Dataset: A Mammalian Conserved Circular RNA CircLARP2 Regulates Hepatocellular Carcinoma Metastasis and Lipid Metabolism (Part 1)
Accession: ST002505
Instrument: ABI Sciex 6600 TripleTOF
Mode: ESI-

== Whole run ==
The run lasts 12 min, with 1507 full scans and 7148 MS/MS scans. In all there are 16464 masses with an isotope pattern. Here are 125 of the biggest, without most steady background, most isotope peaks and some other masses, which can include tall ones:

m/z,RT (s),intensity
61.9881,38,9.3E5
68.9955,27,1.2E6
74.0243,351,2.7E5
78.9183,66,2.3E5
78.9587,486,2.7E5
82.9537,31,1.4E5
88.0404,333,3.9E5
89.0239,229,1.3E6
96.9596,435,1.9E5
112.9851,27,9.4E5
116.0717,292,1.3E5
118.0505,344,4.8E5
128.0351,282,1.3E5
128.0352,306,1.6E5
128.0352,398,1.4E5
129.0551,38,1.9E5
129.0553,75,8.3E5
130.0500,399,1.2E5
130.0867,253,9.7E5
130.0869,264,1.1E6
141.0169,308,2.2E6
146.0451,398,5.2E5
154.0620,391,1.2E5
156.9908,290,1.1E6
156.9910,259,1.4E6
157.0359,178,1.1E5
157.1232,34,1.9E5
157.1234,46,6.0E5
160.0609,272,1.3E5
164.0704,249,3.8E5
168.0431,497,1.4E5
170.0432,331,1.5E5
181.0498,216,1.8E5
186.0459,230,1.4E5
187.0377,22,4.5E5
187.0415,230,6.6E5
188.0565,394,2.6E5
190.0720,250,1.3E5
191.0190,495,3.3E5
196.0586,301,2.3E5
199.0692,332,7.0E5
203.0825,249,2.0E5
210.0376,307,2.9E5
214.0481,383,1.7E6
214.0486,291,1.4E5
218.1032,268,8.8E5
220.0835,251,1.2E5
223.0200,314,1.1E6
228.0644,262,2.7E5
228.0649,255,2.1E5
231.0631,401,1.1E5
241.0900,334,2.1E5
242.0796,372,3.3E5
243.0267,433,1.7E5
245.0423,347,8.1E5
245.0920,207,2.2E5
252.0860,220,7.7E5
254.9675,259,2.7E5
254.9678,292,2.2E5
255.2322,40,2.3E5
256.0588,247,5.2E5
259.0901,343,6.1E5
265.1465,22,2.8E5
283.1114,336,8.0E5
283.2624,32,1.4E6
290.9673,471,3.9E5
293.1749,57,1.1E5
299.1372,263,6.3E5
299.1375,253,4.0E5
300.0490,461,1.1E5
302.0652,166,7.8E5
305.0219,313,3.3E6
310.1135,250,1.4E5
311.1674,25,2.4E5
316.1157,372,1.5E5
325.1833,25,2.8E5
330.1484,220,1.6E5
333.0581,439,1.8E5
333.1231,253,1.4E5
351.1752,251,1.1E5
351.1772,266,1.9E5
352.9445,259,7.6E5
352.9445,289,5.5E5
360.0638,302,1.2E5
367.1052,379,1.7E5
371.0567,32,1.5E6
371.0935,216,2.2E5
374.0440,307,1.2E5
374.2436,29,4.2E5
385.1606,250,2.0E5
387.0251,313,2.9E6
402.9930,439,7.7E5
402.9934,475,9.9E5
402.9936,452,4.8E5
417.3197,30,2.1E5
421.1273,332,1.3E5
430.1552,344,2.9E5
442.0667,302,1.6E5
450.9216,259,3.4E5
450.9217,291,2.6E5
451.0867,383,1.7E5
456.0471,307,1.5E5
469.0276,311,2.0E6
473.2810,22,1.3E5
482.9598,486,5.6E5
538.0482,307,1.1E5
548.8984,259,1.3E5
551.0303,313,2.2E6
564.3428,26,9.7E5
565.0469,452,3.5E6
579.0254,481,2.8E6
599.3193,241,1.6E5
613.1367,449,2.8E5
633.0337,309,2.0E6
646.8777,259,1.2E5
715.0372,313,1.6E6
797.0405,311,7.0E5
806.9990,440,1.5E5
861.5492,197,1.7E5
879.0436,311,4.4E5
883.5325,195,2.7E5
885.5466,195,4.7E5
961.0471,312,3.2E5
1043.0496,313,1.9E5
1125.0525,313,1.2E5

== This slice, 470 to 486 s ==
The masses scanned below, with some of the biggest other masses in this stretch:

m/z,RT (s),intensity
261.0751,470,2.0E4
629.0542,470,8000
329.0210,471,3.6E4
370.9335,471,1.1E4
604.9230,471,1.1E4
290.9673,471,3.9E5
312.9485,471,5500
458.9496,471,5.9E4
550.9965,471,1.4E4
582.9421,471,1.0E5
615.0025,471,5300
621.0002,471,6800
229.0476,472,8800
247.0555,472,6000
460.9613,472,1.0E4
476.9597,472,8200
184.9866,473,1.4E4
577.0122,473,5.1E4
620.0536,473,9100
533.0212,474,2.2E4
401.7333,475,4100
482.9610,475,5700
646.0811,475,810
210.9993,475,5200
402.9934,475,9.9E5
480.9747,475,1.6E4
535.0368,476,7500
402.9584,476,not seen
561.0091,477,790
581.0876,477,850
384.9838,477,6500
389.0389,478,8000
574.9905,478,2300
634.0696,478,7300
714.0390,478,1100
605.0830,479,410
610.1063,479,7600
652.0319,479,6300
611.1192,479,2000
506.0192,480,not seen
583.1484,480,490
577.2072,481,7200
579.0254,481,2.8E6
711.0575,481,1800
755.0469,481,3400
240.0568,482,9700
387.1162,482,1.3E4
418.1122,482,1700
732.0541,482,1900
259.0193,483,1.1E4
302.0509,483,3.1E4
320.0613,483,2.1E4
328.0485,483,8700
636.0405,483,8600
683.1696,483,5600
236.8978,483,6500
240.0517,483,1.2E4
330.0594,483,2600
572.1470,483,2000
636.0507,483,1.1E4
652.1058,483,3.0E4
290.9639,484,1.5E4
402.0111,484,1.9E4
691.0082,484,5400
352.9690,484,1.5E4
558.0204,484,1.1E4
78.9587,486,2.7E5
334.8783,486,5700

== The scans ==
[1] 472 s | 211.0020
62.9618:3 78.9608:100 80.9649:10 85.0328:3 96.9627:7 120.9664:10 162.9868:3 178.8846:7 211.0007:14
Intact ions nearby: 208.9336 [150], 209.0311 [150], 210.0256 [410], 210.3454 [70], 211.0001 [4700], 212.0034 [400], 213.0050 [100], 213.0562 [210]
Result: Composition C5H8O7P-; not identified further. This scan alone may not settle the call. Some main peaks are unassigned, so the spectrum may be mixed.

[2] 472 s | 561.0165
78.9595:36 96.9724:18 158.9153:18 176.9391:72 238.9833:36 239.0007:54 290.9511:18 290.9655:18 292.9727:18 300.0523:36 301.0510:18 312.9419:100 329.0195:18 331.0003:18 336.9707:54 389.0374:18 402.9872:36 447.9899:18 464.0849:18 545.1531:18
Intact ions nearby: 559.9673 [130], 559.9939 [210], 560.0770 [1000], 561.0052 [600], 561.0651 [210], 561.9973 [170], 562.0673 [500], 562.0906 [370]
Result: Reads as inorganic or metal-containing ion. Confidence 0.65.

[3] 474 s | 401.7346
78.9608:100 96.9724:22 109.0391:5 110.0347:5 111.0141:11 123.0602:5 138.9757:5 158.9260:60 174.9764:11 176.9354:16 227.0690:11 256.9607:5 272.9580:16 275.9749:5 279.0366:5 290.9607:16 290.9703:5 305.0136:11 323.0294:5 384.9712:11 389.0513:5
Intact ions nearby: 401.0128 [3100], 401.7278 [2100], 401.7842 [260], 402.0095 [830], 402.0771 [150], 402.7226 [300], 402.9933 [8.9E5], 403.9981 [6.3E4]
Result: Reads as inorganic or metal-containing ion. This scan alone may not settle the call. Confidence 0.76.

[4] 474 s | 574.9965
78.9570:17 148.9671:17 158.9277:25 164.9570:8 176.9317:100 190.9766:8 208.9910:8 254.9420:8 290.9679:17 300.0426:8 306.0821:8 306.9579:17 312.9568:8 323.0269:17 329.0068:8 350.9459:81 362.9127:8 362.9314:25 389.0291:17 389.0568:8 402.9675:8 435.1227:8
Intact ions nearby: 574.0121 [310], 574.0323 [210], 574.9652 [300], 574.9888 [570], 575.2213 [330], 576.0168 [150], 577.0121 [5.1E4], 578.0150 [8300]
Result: Reads as inorganic or metal-containing ion. Confidence 0.65.

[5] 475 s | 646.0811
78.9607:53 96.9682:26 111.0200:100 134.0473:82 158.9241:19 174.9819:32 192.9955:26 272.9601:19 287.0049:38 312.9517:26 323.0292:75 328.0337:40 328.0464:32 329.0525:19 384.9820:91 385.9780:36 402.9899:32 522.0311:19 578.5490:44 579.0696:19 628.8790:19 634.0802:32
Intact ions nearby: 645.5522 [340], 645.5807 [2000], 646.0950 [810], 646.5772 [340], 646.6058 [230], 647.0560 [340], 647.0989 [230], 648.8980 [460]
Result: Best ion formula, uncertain: C18H26N5O17P2-. Confidence 0.61.
Structure candidates for C18H27N5O17P2 [M-H]-, most likely first:
[N-]=[N+]=NCC(=O)CC1C(OP(=O)(O)OP(=O)(O)OCC2OC(n3ccc(=O)[nH]c3=O)C(O)C2O)OC(CO)C(O)C1O: 0.18
something else: 0.82
Assigned peaks:
579.0696: C15H25N4O16P2- loss of C3HNO
96.9682: H2O4P-

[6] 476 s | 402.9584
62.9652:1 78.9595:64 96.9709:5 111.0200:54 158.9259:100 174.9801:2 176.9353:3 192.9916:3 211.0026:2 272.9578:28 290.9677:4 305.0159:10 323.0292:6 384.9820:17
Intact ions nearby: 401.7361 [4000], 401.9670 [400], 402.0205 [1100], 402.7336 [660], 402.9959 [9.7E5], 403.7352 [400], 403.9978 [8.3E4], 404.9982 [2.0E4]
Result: Reads as inorganic or metal-containing ion. Confidence 0.65.

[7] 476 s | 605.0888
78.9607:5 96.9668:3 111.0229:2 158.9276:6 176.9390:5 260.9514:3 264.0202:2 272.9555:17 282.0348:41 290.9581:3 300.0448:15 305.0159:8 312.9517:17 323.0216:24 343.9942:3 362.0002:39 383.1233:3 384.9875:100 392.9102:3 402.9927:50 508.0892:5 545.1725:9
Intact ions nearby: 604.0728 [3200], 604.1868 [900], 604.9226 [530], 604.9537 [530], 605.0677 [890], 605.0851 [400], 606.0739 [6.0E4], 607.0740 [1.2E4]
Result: Best ion formula, uncertain: C17H27N4O16P2-. Confidence 0.58. The spectrum may be mixed.
Structure candidates for C17H28N4O16P2 [M-H]-, most likely first:
CC(=O)NC1C(OP(=O)(O)OP(=O)(O)OCC2OC(n3ccc(=O)[nH]c3=O)C(O)C2O)OC(CO)C(O)C1N: 0.31
CC(=O)NC1C(OP(=O)(O)OP(=O)(O)OCC2OC(n3ccc(=O)[nH]c3=O)C(O)C2O)OC(CN)C(O)C1O: 0.08
CC(=O)NC1C(O)OC(CN)C(O)C1OP(=O)(OCC1OC(n2ccc(=O)[nH]c2=O)C(O)C1O)OP(=O)(O)O: 0.07
CC(=O)NC1OC(COP(=O)(O)OP(=O)(O)OCC2OC(n3ccc(N)nc3=O)C(O)C2O)C(O)C(O)C1O: 0.06
CC(=O)NC1C(OP(=O)(O)OP(=O)(O)OCC2OC(n3ccc(N)nc3=O)C(O)C2O)OC(CO)C(O)C1O: 0.04
something else: 0.44

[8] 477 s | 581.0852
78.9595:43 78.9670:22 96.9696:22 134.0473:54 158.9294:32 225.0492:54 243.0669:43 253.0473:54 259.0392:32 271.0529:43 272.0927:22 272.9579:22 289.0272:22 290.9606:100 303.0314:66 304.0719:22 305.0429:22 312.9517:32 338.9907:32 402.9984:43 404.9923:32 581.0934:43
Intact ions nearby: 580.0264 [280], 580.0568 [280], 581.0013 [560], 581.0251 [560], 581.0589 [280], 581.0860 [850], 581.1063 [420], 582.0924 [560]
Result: No confident formula. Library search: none. The spectrum may be mixed.

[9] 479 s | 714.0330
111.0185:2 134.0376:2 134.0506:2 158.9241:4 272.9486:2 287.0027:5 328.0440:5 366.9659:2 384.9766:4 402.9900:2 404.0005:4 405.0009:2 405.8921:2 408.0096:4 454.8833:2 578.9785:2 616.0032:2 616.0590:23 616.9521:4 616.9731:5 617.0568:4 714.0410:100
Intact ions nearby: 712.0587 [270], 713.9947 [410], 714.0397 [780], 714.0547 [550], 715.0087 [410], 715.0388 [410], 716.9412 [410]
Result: Neutral losses: H3PO4 to 616.0590. Low-mass fragments fit 111.0185 C4H3N2O2-. No confident formula. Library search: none. The spectrum may be mixed.

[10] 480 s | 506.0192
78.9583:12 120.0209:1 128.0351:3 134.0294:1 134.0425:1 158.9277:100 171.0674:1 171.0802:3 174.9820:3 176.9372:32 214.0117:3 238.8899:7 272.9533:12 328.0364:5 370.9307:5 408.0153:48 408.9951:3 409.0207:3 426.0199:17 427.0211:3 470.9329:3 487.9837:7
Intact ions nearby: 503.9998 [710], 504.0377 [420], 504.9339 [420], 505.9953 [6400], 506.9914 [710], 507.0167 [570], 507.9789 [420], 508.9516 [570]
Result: Reads as inorganic or metal-containing ion. Confidence 0.80.

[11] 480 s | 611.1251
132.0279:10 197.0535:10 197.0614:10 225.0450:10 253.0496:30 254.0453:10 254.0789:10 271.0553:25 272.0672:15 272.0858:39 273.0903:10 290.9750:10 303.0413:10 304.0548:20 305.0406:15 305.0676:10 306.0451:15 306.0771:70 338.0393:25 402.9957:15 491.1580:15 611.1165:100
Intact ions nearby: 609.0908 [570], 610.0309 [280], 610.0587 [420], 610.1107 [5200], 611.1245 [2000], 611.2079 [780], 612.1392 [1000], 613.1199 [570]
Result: Candidate ion formulas, none certain: C20H28N4O16P- 0.13. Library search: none.

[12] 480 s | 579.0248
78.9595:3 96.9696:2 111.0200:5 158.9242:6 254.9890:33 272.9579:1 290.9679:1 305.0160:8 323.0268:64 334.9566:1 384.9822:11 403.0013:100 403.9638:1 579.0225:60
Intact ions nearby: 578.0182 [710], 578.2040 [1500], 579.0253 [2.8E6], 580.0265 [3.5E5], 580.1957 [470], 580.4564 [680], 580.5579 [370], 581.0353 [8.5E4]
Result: Composition C15H21N2O18P2-; not identified further. Confidence 0.94.

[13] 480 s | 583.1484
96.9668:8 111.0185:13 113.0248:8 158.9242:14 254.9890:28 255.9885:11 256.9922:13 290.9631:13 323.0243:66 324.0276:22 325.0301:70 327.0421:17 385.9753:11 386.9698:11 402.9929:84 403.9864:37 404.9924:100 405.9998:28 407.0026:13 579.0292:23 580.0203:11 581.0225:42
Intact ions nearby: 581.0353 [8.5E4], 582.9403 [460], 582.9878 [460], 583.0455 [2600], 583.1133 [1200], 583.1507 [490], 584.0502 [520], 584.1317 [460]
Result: Low-mass fragments fit 113.0248 C5H5O3-, 111.0185 C4H3N2O2-. No confident formula. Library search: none. The spectrum may be mixed.

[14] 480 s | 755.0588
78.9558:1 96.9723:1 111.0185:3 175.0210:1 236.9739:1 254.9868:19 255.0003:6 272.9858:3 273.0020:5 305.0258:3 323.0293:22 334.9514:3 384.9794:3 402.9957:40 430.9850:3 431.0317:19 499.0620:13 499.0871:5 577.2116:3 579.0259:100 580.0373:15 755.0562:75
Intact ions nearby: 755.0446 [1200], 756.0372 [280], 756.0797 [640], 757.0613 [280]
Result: Likely formula C21H30N2O24P2 ([M-H]-, ion C21H29N2O24P2-). Confidence 0.88.
Assigned peaks:
755.0562: precursor
579.0259: C15H21N2O18P2-

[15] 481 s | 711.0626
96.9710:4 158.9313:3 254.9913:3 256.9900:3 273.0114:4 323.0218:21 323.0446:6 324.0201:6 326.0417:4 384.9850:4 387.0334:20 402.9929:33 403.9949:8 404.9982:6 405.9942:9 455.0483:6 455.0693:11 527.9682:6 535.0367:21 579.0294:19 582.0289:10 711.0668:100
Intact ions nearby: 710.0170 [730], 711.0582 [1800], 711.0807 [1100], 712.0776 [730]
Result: Candidate ion formulas, none certain: C28H23O22- 0.25. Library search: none.

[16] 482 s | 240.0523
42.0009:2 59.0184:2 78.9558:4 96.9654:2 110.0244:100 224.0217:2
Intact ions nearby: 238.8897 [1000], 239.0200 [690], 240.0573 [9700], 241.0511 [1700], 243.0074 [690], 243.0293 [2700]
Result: Composition C10H10NO6-; not identified further. Confidence 0.99.
Assigned peaks:
110.0244: C5H4NO2-

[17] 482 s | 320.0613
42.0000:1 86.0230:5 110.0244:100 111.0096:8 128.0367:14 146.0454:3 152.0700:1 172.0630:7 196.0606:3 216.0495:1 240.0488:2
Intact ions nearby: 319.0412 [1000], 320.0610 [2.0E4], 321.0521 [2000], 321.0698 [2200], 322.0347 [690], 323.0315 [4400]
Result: Likely formula C11H15NO10 ([M-H]-, ion C11H14NO10-). Confidence 1.00. Class: Carboxylic acids and derivatives.
Structure candidates for C11H15NO10 [M-H]-, most likely first:
O=C(O)CCC(NC(=O)CC(O)(CC(=O)O)C(=O)O)C(=O)O: 0.47
O=C(O)CCC(NC(=O)C(O)(CC(=O)O)CC(=O)O)C(=O)O: 0.30
something else: 0.23
Assigned peaks:
172.0630: C7H10NO4-
128.0367: C5H6NO3-
111.0096: C5H3O3-
110.0244: C5H4NO2-
86.0230: C3H4NO2-

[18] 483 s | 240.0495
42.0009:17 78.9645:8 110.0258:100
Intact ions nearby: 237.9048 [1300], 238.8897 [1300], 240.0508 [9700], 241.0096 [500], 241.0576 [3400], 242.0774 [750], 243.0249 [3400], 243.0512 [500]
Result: Best ion formula, uncertain: C10H10NO6-. This scan alone may not settle the call. Confidence 0.72.
Assigned peaks:
110.0258: C5H4NO2-

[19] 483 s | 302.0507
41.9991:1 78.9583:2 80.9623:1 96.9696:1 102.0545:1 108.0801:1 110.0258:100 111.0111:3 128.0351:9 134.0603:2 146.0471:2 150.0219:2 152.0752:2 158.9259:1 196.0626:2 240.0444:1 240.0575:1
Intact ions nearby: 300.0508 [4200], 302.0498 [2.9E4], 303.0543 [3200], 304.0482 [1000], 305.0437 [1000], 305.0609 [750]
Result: Likely formula C11H13NO9 ([M-H]-, ion C11H12NO9-). Confidence 0.96. Class: Carboxylic acids and derivatives.
Structure candidates for C11H13NO9 [M-H]-, most likely first:
O=C(O)CCC(C(=O)O)N1C(=O)CC(O)(CC(=O)O)C1=O: 0.12
O=C(O)C=C(CC(=O)NC(CCC(=O)O)C(=O)O)C(=O)O (in silico): 0.11
something else: 0.77
Assigned peaks:
128.0351: C5H6NO3-
110.0258: C5H4NO2-

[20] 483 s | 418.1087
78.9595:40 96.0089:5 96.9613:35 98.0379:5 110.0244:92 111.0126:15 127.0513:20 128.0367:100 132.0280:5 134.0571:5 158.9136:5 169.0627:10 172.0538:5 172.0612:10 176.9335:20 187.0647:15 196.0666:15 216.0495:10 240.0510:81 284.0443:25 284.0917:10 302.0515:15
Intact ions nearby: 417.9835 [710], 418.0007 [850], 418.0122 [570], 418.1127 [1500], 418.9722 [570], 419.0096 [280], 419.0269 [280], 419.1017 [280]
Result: Candidate ion formulas, none certain: C17H25NO7PS- 0.09. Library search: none. The spectrum may be mixed.

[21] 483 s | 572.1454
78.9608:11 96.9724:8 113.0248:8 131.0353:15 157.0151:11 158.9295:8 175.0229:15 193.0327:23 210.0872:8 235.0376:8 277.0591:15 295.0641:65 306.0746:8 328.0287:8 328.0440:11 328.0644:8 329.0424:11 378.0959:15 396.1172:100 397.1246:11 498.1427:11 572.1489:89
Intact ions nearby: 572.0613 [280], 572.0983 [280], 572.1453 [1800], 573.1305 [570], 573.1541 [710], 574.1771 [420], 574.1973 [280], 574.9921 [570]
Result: Neutral losses: C2H2O3 to 498.1427, C6H8O6 to 396.1172. Low-mass fragments fit 113.0248 C5H5O3-. No confident formula. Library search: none.

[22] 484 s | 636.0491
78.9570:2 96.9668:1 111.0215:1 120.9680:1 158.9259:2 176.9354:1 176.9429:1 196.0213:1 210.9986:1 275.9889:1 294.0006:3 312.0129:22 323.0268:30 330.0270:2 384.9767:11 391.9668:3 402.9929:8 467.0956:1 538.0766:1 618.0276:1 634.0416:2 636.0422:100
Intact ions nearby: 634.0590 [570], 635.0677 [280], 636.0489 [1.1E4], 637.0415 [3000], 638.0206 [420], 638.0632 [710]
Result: Best ion formula, uncertain: C17H24N3O19P2-. Confidence 0.82.

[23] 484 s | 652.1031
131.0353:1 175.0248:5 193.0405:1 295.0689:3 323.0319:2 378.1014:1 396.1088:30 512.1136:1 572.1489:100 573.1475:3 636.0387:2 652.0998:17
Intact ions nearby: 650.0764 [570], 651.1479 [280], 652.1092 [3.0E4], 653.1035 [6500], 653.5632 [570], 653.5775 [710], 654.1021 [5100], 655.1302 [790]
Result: [M-H]- of C20H31NO21S; a weak lead is CC(=O)NC1C(OC2C(C(=O)O)OC(O)C(O)C2O)OC(CO)C(OS(=O)(=O)O)C1OC1OC(C(=O)O)C(O)C(O)C1O or something close to it. Confidence 0.52.
Structure candidates for C20H31NO21S [M-H]-, most likely first:
(GlcA)2 (GlcNAc)1 (S)1, CC(=O)NC1C(OC2C(C(=O)O)OC(O)C(O)C2O)OC(COS(=O)(=O)O)C(OC2OC(C(=O)O)C(O)C(O)C2O)C1O: 0.09
CC(=O)NC1C(OC2C(C(=O)O)OC(O)C(O)C2O)OC(CO)C(OS(=O)(=O)O)C1OC1OC(C(=O)O)C(O)C(O)C1O: 0.09
CC(=O)NC1C(OC2C(C(=O)O)OC(O)C(O)C2O)OC(CO)C(OC2OC(C(=O)O)C(O)C(O)C2OS(=O)(=O)O)C1O: 0.07
CC(=O)NC1C(OC2C(C(=O)O)OC(O)C(OS(=O)(=O)O)C2O)OC(CO)C(OC2OC(C(=O)O)C(O)C(O)C2O)C1O (in silico): 0.05
something else: 0.70
Assigned peaks:
652.0998: precursor
572.1489: C20H30NO18- loss of SO3
175.0248: C6H7O6-

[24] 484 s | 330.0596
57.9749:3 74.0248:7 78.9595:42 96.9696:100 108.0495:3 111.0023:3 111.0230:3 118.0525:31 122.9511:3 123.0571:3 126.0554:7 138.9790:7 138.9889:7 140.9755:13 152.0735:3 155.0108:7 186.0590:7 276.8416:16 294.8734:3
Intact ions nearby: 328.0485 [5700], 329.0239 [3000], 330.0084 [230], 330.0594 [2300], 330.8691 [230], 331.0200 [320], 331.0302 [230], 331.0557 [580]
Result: Reads as inorganic or metal-containing ion. Confidence 0.80.

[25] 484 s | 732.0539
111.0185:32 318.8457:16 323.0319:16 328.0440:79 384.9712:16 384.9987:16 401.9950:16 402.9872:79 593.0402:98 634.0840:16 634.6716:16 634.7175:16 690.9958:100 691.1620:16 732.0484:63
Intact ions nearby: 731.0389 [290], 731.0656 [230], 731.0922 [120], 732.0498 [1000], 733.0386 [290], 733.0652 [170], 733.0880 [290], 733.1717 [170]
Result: Best ion formula, uncertain: C18H29N3O22P3-. Another ion of the same compound would help confirm this.

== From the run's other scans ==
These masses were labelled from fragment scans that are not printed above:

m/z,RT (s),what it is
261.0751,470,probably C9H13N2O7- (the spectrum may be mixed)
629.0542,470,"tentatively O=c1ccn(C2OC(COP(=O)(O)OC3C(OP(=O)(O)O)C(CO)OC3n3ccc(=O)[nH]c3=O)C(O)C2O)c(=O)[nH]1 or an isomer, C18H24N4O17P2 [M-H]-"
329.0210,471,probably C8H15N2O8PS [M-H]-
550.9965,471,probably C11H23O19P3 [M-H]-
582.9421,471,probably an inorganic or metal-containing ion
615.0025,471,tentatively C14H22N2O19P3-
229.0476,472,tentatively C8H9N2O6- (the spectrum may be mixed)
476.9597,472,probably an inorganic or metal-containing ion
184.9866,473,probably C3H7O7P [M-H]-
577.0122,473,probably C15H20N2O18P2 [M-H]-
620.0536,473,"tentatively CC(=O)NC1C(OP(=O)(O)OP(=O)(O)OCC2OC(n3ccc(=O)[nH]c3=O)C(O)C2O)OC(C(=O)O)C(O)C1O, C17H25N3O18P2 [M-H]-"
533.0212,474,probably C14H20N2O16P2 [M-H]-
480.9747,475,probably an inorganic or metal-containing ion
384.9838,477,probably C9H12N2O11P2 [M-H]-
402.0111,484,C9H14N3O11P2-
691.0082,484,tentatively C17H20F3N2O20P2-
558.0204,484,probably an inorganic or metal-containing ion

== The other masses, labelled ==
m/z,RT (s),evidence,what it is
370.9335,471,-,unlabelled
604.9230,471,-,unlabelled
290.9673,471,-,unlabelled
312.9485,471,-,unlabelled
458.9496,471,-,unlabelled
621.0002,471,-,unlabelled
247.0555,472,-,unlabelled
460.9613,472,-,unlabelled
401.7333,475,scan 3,probably an inorganic or metal-containing ion
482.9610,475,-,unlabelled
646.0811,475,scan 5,tentatively C18H26N5O17P2-
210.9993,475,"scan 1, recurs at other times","probably C5H8O7P- (the spectrum may be mixed) (perhaps background, or a peak's tail)"
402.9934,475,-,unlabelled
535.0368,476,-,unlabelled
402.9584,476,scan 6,"probably an inorganic or metal-containing ion (not in the survey scan, so doubtful)"
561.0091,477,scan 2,probably an inorganic or metal-containing ion
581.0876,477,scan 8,unlabelled
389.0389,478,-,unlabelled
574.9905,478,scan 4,probably an inorganic or metal-containing ion
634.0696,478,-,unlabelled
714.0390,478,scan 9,unlabelled
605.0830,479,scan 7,tentatively C17H27N4O16P2- (the spectrum may be mixed)
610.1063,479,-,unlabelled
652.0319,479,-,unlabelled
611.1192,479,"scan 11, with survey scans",probably an isotope peak of 610.1063
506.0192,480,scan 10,"probably an inorganic or metal-containing ion (not in the survey scan, so doubtful)"
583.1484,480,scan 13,unlabelled
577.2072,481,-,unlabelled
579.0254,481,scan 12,C15H21N2O18P2-
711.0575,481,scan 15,unlabelled
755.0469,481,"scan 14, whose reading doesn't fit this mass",unlabelled
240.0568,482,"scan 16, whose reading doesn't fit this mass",unlabelled
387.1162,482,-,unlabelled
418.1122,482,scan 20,unlabelled
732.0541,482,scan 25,tentatively C18H29N3O22P3-
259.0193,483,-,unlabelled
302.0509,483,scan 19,probably C11H13NO9 [M-H]-
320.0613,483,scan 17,probably C11H15NO10 [M-H]-
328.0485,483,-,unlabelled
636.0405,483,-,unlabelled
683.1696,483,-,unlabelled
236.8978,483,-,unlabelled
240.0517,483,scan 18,tentatively C10H10NO6-
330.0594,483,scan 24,probably an inorganic or metal-containing ion
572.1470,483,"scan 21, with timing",probably an in-source fragment of the molecule that gives 652.1058 (C20H31NO21S)
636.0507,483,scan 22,tentatively C17H24N3O19P2-
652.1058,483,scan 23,"tentatively CC(=O)NC1C(OC2C(C(=O)O)OC(O)C(O)C2O)OC(CO)C(OS(=O)(=O)O)C1OC1OC(C(=O)O)C(O)C(O)C1O or an isomer, C20H31NO21S [M-H]-"
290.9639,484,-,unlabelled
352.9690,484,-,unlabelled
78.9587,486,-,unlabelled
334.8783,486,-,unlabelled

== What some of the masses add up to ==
- At 483 s, 2 masses probably come from one molecule, tentatively CC(=O)NC1C(OC2C(C(=O)O)OC(O)C(O)C2O)OC(CO)C(OS(=O)(=O)O)C1OC1OC(C(=O)O)C(O)C(O)C1O or an isomer (C20H31NO21S): 652.1058 [M-H]- and 572.1470 fragment.